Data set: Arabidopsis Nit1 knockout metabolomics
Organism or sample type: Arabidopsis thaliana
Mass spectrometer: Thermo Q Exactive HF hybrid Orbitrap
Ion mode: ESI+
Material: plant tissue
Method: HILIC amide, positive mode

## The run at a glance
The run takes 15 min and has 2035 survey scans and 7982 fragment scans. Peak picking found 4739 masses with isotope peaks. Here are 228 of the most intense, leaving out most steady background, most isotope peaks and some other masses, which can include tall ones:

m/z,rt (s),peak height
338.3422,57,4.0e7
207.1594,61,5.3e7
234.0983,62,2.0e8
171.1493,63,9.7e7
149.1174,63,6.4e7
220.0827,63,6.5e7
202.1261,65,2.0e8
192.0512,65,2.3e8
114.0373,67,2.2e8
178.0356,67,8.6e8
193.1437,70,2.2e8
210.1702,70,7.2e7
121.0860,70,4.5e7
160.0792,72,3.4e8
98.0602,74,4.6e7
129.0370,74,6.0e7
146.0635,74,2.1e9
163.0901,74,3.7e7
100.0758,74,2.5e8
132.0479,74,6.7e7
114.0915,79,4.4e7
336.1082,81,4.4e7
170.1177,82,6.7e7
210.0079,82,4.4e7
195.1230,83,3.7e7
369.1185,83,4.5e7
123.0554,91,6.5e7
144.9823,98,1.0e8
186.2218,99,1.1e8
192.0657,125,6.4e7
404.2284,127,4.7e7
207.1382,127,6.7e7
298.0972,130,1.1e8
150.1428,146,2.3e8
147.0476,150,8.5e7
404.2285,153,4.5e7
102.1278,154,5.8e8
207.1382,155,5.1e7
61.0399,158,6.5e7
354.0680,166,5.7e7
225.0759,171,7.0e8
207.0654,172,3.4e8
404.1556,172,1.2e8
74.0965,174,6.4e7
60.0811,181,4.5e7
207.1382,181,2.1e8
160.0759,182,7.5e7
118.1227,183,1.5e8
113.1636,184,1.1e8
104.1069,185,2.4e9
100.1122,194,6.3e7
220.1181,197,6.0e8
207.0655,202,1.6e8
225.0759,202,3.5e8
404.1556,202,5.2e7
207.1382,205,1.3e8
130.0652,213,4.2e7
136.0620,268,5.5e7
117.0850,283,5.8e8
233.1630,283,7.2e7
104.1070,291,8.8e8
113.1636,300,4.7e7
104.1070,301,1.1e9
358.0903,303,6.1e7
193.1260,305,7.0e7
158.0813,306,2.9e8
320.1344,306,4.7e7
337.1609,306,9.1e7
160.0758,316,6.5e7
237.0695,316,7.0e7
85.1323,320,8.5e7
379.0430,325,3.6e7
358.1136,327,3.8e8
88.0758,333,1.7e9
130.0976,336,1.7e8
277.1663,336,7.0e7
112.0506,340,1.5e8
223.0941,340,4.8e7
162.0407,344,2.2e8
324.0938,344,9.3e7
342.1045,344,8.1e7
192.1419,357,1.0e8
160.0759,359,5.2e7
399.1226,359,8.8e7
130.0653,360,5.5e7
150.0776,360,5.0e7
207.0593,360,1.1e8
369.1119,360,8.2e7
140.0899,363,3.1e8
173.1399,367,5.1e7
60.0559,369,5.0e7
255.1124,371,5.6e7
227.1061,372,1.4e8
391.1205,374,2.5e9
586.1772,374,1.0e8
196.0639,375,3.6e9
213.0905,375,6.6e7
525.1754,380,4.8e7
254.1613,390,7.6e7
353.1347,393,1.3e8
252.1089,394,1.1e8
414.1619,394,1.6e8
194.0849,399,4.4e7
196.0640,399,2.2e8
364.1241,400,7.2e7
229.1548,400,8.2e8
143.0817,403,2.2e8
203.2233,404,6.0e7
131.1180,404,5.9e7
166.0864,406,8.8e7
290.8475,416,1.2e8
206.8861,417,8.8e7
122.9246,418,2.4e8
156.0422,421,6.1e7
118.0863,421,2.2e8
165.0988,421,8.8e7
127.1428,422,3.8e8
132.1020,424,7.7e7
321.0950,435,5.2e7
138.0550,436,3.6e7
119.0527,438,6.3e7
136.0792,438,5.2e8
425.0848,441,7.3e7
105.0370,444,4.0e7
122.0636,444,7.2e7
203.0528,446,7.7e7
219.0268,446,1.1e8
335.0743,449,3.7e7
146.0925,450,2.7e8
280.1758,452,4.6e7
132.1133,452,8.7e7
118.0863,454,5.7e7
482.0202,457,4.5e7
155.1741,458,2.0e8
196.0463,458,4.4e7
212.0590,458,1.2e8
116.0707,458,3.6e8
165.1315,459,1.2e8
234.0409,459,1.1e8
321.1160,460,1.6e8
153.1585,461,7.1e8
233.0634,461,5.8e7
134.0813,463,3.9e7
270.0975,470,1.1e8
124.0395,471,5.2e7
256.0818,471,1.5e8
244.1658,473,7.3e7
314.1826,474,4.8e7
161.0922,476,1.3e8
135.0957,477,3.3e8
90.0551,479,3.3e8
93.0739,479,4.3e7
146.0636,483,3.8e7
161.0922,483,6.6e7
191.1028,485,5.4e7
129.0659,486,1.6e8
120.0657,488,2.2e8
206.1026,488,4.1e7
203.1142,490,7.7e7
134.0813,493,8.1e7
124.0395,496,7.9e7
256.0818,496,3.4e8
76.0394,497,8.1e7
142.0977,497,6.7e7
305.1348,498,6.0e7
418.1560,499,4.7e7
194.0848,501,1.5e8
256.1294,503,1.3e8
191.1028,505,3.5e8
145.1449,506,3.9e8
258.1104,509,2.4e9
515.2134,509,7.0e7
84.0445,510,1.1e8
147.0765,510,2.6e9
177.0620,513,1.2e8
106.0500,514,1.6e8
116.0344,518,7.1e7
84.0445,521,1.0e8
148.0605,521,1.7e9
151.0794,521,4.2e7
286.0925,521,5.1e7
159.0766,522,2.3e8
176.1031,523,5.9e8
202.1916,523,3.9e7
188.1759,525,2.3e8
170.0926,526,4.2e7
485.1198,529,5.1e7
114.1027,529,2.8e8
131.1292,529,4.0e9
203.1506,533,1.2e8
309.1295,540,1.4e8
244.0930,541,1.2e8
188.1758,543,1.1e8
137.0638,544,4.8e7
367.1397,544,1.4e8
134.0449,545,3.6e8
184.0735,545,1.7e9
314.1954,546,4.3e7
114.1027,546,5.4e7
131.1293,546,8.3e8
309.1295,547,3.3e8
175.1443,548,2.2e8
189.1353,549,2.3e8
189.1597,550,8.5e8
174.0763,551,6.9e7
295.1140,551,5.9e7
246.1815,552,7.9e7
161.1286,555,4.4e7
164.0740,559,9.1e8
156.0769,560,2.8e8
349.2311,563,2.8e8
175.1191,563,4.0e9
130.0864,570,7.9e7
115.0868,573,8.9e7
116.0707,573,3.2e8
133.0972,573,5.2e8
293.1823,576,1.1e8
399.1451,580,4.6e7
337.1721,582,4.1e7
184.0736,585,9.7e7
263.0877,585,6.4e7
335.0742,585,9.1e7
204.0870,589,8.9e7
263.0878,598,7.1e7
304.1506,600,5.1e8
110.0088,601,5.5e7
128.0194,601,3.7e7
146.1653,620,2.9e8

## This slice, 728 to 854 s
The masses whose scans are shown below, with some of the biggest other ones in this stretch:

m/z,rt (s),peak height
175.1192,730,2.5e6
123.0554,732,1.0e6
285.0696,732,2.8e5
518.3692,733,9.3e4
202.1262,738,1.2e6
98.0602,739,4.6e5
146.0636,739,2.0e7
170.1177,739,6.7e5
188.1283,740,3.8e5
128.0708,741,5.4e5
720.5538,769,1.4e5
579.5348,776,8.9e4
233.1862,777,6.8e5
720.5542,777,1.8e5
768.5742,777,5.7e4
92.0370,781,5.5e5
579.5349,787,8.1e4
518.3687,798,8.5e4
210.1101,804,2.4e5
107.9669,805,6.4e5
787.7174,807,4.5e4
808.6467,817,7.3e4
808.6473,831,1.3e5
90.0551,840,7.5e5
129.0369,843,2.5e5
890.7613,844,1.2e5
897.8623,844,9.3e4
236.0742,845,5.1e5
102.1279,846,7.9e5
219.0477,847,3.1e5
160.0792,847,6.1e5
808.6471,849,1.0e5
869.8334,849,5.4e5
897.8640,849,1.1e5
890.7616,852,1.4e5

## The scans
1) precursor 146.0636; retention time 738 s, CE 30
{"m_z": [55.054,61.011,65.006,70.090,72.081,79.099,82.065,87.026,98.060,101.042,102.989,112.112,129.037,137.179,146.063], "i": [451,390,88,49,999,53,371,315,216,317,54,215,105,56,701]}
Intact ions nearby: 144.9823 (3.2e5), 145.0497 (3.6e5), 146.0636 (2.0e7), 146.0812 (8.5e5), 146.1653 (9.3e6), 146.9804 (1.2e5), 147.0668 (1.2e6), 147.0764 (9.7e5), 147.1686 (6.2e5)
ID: Ion formula C6H12NOS+; adduct and structure open.
Peak assignments: 55.054 = C4H7+ (loss of C2H5NOS); 61.011 = C2H5S+ (loss of C4H7NO); 65.006 = CH5OS+ (loss of C5H7N); 72.081 = C4H10N+ (loss of C2H2OS); 82.065 = C5H8N+ (loss of CH4OS); 87.026 = C4H7S+ (loss of C2H5NO); 98.060 = C5H8NO+ (loss of CH4S); 101.042 = C5H9S+ (loss of CH3NO); 129.037 = C6H9OS+ (loss of NH3); 146.063 = C6H12NOS+ precursor

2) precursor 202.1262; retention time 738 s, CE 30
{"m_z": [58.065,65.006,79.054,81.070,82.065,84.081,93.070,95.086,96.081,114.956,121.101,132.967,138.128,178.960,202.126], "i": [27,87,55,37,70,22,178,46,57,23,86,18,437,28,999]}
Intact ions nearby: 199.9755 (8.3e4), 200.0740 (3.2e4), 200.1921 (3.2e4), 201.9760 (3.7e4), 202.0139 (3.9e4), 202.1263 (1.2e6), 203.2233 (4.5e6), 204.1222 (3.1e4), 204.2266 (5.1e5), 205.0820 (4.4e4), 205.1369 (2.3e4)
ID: C10H19NOS, [M+H]+: 9-methanesulfinylnonanenitrile or an isomer (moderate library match). CS(=O)CCCCCCCCC#N.
Peak assignments: 79.054 = C6H7+; 81.070 = C6H9+; 82.065 = C5H8N+; 93.070 = C7H9+; 95.086 = C7H11+; 96.081 = C6H10N+; 121.101 = C9H13+; 138.128 = C9H16N+ (loss of CH4OS); 202.126 = C10H20NOS+ precursor

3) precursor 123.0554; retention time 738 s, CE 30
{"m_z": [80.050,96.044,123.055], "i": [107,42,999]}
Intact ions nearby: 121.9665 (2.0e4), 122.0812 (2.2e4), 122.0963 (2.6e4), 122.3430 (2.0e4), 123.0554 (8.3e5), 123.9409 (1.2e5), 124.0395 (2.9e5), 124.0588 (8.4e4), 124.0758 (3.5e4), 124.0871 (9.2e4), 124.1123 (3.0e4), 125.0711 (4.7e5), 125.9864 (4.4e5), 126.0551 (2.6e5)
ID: C6H6N2O, seen as [M+H]+; assigned to Nicotinamide, NC(=O)c1cccnc1.
Ranked candidates for C6H6N2O [M+H]+: 0.93 Nicotinamide, NC(=O)c1cccnc1; 0.04 Isonicotinamide, NC(=O)c1ccncc1; 0.03 something else
Peak assignments: 80.050 = C5H6N+ (loss of HNCO); 96.044 = C5H6NO+ (loss of HCN); 123.055 = C6H7N2O+ precursor

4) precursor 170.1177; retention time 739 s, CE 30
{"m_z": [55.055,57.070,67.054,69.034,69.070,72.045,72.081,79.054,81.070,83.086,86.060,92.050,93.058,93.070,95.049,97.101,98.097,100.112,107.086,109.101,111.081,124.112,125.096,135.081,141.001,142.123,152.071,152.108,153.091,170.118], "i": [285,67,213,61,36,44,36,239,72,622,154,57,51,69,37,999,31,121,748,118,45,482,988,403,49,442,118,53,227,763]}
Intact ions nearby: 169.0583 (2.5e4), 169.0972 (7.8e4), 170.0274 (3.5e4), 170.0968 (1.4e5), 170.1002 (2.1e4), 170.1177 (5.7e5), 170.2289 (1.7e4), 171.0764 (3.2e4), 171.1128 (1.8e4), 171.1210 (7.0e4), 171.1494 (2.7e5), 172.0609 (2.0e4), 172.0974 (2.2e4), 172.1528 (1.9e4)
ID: Ion formula C9H16NO2+; adduct and structure open.
Peak assignments: 55.055 = C4H7+; 57.070 = C4H9+; 67.054 = C5H7+; 69.034 = C4H5O+; 72.045 = C3H6NO+ (loss of C6H10O); 79.054 = C6H7+ (loss of C3H9NO2); 81.070 = C6H9+ (loss of C3H7NO2); 83.086 = C6H11+ (loss of C3H5NO2); 86.060 = C4H8NO+ (loss of C5H8O); 92.050 = C6H6N+; 93.070 = C7H9+ (loss of C2H7NO2); 97.101 = C7H13+ (loss of C2H3NO2); 100.112 = C6H14N+ (loss of C3H2O2); 107.086 = C8H11+ (loss of CH5NO2); 109.101 = C8H13+ (loss of CH3NO2); 111.081 = C7H11O+ (loss of C2H5NO); 124.112 = C8H14N+ (loss of CH2O2); 125.096 = C8H13O+ (loss of CH3NO); 135.081 = C9H11O+ (loss of H2O + NH3); 142.123 = C8H16NO+ (loss of CO); 152.108 = C9H14NO+ (loss of H2O); 153.091 = C9H13O2+ (loss of NH3); 170.118 = C9H16NO2+ precursor

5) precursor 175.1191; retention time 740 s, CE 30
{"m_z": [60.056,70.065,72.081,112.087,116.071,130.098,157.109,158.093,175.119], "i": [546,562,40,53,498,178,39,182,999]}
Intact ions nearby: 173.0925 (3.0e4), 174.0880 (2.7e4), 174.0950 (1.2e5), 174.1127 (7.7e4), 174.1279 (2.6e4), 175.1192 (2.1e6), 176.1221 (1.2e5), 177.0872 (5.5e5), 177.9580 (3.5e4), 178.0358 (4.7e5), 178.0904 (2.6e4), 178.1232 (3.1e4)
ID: Neutral formula C6H14N4O2 ([M+H]+); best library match Arginine, SMILES NC(N)=NCCCC(N)C(=O)O.
Peak assignments: 70.065 = C4H8N+; 72.081 = C4H10N+; 112.087 = C5H10N3+ (loss of CH5NO2); 116.071 = C5H10NO2+ (*CCCC(N)C(=O)O); 130.098 = C5H12N3O+ (loss of CH3NO); 157.109 = C6H13N4O+ (loss of H2O); 158.093 = C6H12N3O2+ (loss of NH3); 175.119 = C6H15N4O2+ precursor

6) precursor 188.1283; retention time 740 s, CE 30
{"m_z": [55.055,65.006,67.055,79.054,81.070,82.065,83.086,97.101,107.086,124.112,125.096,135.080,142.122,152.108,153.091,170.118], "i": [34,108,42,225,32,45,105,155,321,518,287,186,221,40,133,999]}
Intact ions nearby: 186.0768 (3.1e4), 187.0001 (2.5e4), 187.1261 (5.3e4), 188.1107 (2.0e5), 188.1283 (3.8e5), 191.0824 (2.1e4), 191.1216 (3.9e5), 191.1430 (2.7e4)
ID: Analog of Azelaic acid (O=C(O)CCCCCCCC(=O)O); mass difference -0.9840, +HN -O. (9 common, 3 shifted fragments) Formula C9H17NO3, [M+H]+. The scaffold is a hypothesis.
Peak assignments: 55.055 = C4H7+; 67.055 = C5H7+; 79.054 = C6H7+; 81.070 = C6H9+; 82.065 = C5H8N+; 83.086 = C6H11+; 97.101 = C7H13+ (loss of C2H5NO3); 107.086 = C8H11+; 124.112 = C8H14N+ (loss of CH2O2 + H2O); 125.096 = C8H13O+ (loss of CH5NO2); 135.080 = C9H11O+ (loss of 2 H2O + NH3); 142.122 = C8H16NO+ (loss of CH2O2); 152.108 = C9H14NO+ (loss of 2 H2O); 153.091 = C9H13O2+ (loss of H2O + NH3); 170.118 = C9H16NO2+ (loss of H2O)

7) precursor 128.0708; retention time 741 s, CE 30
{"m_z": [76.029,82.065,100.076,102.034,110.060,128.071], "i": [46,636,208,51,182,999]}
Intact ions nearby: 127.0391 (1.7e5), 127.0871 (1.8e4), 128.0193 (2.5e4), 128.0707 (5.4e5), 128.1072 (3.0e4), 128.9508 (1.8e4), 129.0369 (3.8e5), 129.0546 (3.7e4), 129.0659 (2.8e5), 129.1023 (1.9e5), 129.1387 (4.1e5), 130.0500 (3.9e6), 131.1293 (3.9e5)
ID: C6H10NO2+; most likely C6H9NO2 as [M+H]+. No structure assigned.
Peak assignments: 82.065 = C5H8N+ (loss of CH2O2); 100.076 = C5H10NO+ (loss of CO); 110.060 = C6H8NO+ (loss of H2O); 128.071 = C6H10NO2+ precursor

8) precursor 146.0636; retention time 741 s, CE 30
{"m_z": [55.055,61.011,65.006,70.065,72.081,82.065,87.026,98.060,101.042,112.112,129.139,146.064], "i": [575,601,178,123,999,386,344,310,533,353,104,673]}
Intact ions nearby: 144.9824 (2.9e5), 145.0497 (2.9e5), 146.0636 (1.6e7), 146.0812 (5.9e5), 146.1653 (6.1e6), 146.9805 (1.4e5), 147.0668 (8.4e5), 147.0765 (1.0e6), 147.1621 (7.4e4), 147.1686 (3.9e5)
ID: Ion formula C6H12NOS+; adduct and structure open. Class: Sulfoxides.
Peak assignments: 55.055 = C4H7+ (loss of C2H5NOS); 61.011 = C2H5S+ (loss of C4H7NO); 65.006 = CH5OS+ (loss of C5H7N); 70.065 = C4H8N+ (loss of C2H4OS); 72.081 = C4H10N+ (loss of C2H2OS); 82.065 = C5H8N+ (loss of CH4OS); 87.026 = C4H7S+ (loss of C2H5NO); 98.060 = C5H8NO+ (loss of CH4S); 101.042 = C5H9S+ (loss of CH3NO); 146.064 = C6H12NOS+ precursor

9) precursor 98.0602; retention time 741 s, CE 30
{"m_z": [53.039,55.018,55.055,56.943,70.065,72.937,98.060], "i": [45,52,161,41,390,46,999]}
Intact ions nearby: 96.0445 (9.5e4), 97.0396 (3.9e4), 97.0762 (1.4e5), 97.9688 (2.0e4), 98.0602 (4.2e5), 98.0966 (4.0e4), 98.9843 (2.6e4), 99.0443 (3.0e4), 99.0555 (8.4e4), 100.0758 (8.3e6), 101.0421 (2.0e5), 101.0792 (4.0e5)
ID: Ion formula C5H8NO+; adduct and structure open.
Peak assignments: 53.039 = C4H5+ (loss of CH3NO); 55.018 = C3H3O+ (loss of C2H5N); 55.055 = C4H7+ (loss of HNCO); 70.065 = C4H8N+ (loss of CO); 98.060 = C5H8NO+ precursor

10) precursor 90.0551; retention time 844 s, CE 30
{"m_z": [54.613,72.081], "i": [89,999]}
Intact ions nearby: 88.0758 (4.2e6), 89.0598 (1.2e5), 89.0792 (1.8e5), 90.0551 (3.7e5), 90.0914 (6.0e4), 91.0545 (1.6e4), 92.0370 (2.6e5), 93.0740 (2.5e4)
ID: Ion formula C3H8NO2+; adduct and structure open. This scan alone may not settle the call. Much of the strong signal is not assigned to this ion.

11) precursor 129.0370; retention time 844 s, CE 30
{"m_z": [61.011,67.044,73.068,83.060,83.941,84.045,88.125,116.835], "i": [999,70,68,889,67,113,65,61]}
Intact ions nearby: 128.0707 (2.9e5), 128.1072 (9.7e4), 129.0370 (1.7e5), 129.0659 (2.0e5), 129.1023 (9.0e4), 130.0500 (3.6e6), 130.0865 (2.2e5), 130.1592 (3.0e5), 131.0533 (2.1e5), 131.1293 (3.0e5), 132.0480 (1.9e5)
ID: [M+H]+ of C6H8OS; best candidate, uncertain: Furfuryl methyl sulfide, CSCc1ccco1. The spectrum may be mixed.

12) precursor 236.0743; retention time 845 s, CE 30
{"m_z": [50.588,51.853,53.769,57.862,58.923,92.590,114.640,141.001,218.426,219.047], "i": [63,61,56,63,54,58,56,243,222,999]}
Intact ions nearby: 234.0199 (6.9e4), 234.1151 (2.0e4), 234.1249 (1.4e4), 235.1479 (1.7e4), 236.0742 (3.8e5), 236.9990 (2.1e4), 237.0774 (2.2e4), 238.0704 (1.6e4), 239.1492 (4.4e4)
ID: Ion formula C12H14NO2S+; adduct and structure open.
Peak assignments: 141.001 = C6H5O2S+ (loss of C6H9N); 219.047 = C12H11O2S+ (loss of NH3)

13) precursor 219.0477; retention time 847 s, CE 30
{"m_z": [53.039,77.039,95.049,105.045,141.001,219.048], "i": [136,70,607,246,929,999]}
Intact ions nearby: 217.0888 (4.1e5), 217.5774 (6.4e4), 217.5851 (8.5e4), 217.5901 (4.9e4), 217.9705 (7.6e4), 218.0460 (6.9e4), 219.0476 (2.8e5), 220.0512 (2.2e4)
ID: [M+H]+ of C12H10O2S, probably Diphenylsulfone, O=S(=O)(c1ccccc1)c1ccccc1. Class: Benzene and substituted derivatives.
Ranked candidates for C12H10O2S [M+H]+: 0.90 Diphenylsulfone, O=S(=O)(c1ccccc1)c1ccccc1; 0.10 something else
Peak assignments: 53.039 = C4H5+; 77.039 = C6H5+ phenyl; 95.049 = C6H7O+; 141.001 = C6H5O2S+ (*S(=O)(=O)c1ccccc1); 219.048 = C12H11O2S+ precursor

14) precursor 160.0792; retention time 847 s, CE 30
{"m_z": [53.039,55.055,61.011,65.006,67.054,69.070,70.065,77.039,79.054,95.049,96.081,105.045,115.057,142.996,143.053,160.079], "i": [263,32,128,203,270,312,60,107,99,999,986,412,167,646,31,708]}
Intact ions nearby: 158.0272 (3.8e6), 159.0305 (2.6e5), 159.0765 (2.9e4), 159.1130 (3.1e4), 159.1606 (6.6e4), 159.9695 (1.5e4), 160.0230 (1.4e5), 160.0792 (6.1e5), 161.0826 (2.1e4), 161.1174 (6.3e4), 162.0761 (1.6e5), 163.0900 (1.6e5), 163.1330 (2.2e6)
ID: [M+H]+ of C7H13NOS; best candidate, uncertain: 6-methylsulfinylhexanenitrile, C[S+]([O-])CCCCCC#N.
Ranked candidates for C7H13NOS [M+H]+: 0.52 6-methylsulfinylhexanenitrile, C[S+]([O-])CCCCCC#N; 0.07 6-(methylthio)hexanenitrile oxide, CSCCCCCC#[N+][O-]; 0.41 something else
Peak assignments: 53.039 = C4H5+; 61.011 = C2H5S+ (loss of C5H9NO); 65.006 = CH5OS+ (loss of C6H9N); 67.054 = C5H7+ (loss of C2H7NOS); 69.070 = C5H9+ (loss of C2H5NOS); 70.065 = C4H8N+ (loss of C3H6OS); 77.039 = C6H5+; 79.054 = C6H7+; 95.049 = C6H7O+; 96.081 = C6H10N+ (loss of CH4OS); 115.057 = C6H11S+ (loss of CH3NO); 160.079 = C7H14NOS+ precursor

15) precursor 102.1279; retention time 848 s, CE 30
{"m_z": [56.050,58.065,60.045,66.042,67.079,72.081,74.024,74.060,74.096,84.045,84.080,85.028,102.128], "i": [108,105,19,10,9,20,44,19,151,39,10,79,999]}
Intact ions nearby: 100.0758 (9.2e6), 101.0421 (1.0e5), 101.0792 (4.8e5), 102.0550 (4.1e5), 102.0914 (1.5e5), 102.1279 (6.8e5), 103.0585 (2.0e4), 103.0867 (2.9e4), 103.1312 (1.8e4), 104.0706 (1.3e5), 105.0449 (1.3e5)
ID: C6H16N+; most likely C6H15N as [M+H]+. No structure assigned.

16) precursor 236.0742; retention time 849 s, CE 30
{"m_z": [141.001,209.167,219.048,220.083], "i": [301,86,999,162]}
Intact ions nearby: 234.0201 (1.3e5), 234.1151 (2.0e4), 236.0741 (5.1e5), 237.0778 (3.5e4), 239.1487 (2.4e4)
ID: Tentative composition C12H14NO2S+.
Peak assignments: 141.001 = C6H5O2S+ (loss of C6H9N); 219.048 = C12H11O2S+ (loss of NH3)

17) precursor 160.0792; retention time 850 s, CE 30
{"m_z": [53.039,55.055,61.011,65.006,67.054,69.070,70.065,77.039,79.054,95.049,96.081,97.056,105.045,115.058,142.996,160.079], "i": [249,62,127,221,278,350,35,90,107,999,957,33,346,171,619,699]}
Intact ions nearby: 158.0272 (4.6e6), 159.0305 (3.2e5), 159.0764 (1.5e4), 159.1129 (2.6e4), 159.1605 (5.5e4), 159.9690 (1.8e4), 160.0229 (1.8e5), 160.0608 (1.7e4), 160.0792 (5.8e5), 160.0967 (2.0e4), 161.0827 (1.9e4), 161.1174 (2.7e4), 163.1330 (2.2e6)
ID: [M+H]+ of C7H13NOS; best candidate, uncertain: 6-methylsulfinylhexanenitrile, C[S+]([O-])CCCCCC#N.
Ranked candidates for C7H13NOS [M+H]+: 0.52 6-methylsulfinylhexanenitrile, C[S+]([O-])CCCCCC#N; 0.07 6-(methylthio)hexanenitrile oxide, CSCCCCCC#[N+][O-]; 0.41 something else
Peak assignments: 53.039 = C4H5+; 55.055 = C4H7+; 61.011 = C2H5S+ (loss of C5H9NO); 65.006 = CH5OS+ (loss of C6H9N); 67.054 = C5H7+ (loss of C2H7NOS); 69.070 = C5H9+ (loss of C2H5NOS); 77.039 = C6H5+; 79.054 = C6H7+; 95.049 = C6H7O+; 96.081 = C6H10N+ (loss of CH4OS); 115.058 = C6H11S+ (loss of CH3NO); 160.079 = C7H14NOS+ precursor

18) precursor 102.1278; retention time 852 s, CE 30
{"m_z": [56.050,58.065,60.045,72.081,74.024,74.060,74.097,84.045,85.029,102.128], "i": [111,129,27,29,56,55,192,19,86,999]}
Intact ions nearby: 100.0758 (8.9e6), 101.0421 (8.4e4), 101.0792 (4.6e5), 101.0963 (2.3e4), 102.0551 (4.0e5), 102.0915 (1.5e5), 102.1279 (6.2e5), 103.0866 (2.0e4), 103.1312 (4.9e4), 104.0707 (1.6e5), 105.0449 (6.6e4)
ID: [M+H]+ of C6H15N, probably Triethylamine, CCN(CC)CC. Class: Organonitrogen compounds.
Ranked candidates for C6H15N [M+H]+: 0.73 Triethylamine, CCN(CC)CC; 0.27 something else
Peak assignments: 58.065 = C3H8N+ (loss of C3H8); 72.081 = C4H10N+ (loss of C2H6); 74.097 = C4H12N+ (loss of C2H4); 102.128 = C6H16N+ precursor

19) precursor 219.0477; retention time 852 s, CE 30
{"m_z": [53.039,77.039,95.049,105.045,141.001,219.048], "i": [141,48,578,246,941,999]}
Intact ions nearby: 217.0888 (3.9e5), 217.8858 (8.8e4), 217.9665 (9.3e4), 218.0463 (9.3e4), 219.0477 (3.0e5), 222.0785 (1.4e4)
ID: [M+H]+ of C12H10O2S, probably Diphenylsulfone, O=S(=O)(c1ccccc1)c1ccccc1. Class: Benzene and substituted derivatives.
Ranked candidates for C12H10O2S [M+H]+: 0.90 Diphenylsulfone, O=S(=O)(c1ccccc1)c1ccccc1; 0.10 something else
Peak assignments: 53.039 = C4H5+; 77.039 = C6H5+ phenyl; 95.049 = C6H7O+; 141.001 = C6H5O2S+ (*S(=O)(=O)c1ccccc1); 219.048 = C12H11O2S+ precursor

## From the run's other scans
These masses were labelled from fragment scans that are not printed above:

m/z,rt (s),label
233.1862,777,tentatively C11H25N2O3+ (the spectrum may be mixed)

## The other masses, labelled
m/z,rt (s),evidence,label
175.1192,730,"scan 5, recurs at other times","putatively Arginine, C6H14N4O2 [M+H]+ (perhaps background, or a peak's tail)"
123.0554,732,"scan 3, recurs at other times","Nicotinamide, C6H6N2O [M+H]+ (perhaps background, or a peak's tail)"
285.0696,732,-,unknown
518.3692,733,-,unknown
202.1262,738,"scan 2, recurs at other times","tentatively 9-methanesulfinylnonanenitrile or an isomer, C10H19NOS [M+H]+ (perhaps background, or a peak's tail)"
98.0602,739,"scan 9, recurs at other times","C5H8NO+ (perhaps background, or a peak's tail)"
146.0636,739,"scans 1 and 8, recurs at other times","C6H12NOS+ (perhaps background, or a peak's tail)"
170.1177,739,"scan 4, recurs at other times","C9H16NO2+ (perhaps background, or a peak's tail)"
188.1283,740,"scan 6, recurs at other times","probably C9H17NO3 [M+H]+ (perhaps background, or a peak's tail)"
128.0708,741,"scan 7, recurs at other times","probably C6H9NO2 [M+H]+ (perhaps background, or a peak's tail)"
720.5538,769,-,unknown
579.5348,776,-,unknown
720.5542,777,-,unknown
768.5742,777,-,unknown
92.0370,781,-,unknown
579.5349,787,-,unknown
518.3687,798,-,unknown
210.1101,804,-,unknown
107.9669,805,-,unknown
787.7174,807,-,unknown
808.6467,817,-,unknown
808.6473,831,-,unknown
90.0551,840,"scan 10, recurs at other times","probably C3H8NO2+ (the spectrum may be mixed) (perhaps background, or a peak's tail)"
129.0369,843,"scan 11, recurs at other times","tentatively Furfuryl methyl sulfide, C6H8OS [M+H]+ (the spectrum may be mixed) (perhaps background, or a peak's tail)"
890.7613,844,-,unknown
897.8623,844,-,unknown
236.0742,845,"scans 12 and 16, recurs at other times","C12H14NO2S+ (perhaps background, or a peak's tail)"
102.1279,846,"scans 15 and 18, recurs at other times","likely Triethylamine, C6H15N [M+H]+, usually a lab contaminant (perhaps background, or a peak's tail)"
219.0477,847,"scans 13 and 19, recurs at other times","likely Diphenylsulfone, C12H10O2S [M+H]+, usually a lab contaminant (perhaps background, or a peak's tail)"
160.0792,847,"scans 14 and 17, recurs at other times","tentatively 6-methylsulfinylhexanenitrile, C7H13NOS [M+H]+ (perhaps background, or a peak's tail)"
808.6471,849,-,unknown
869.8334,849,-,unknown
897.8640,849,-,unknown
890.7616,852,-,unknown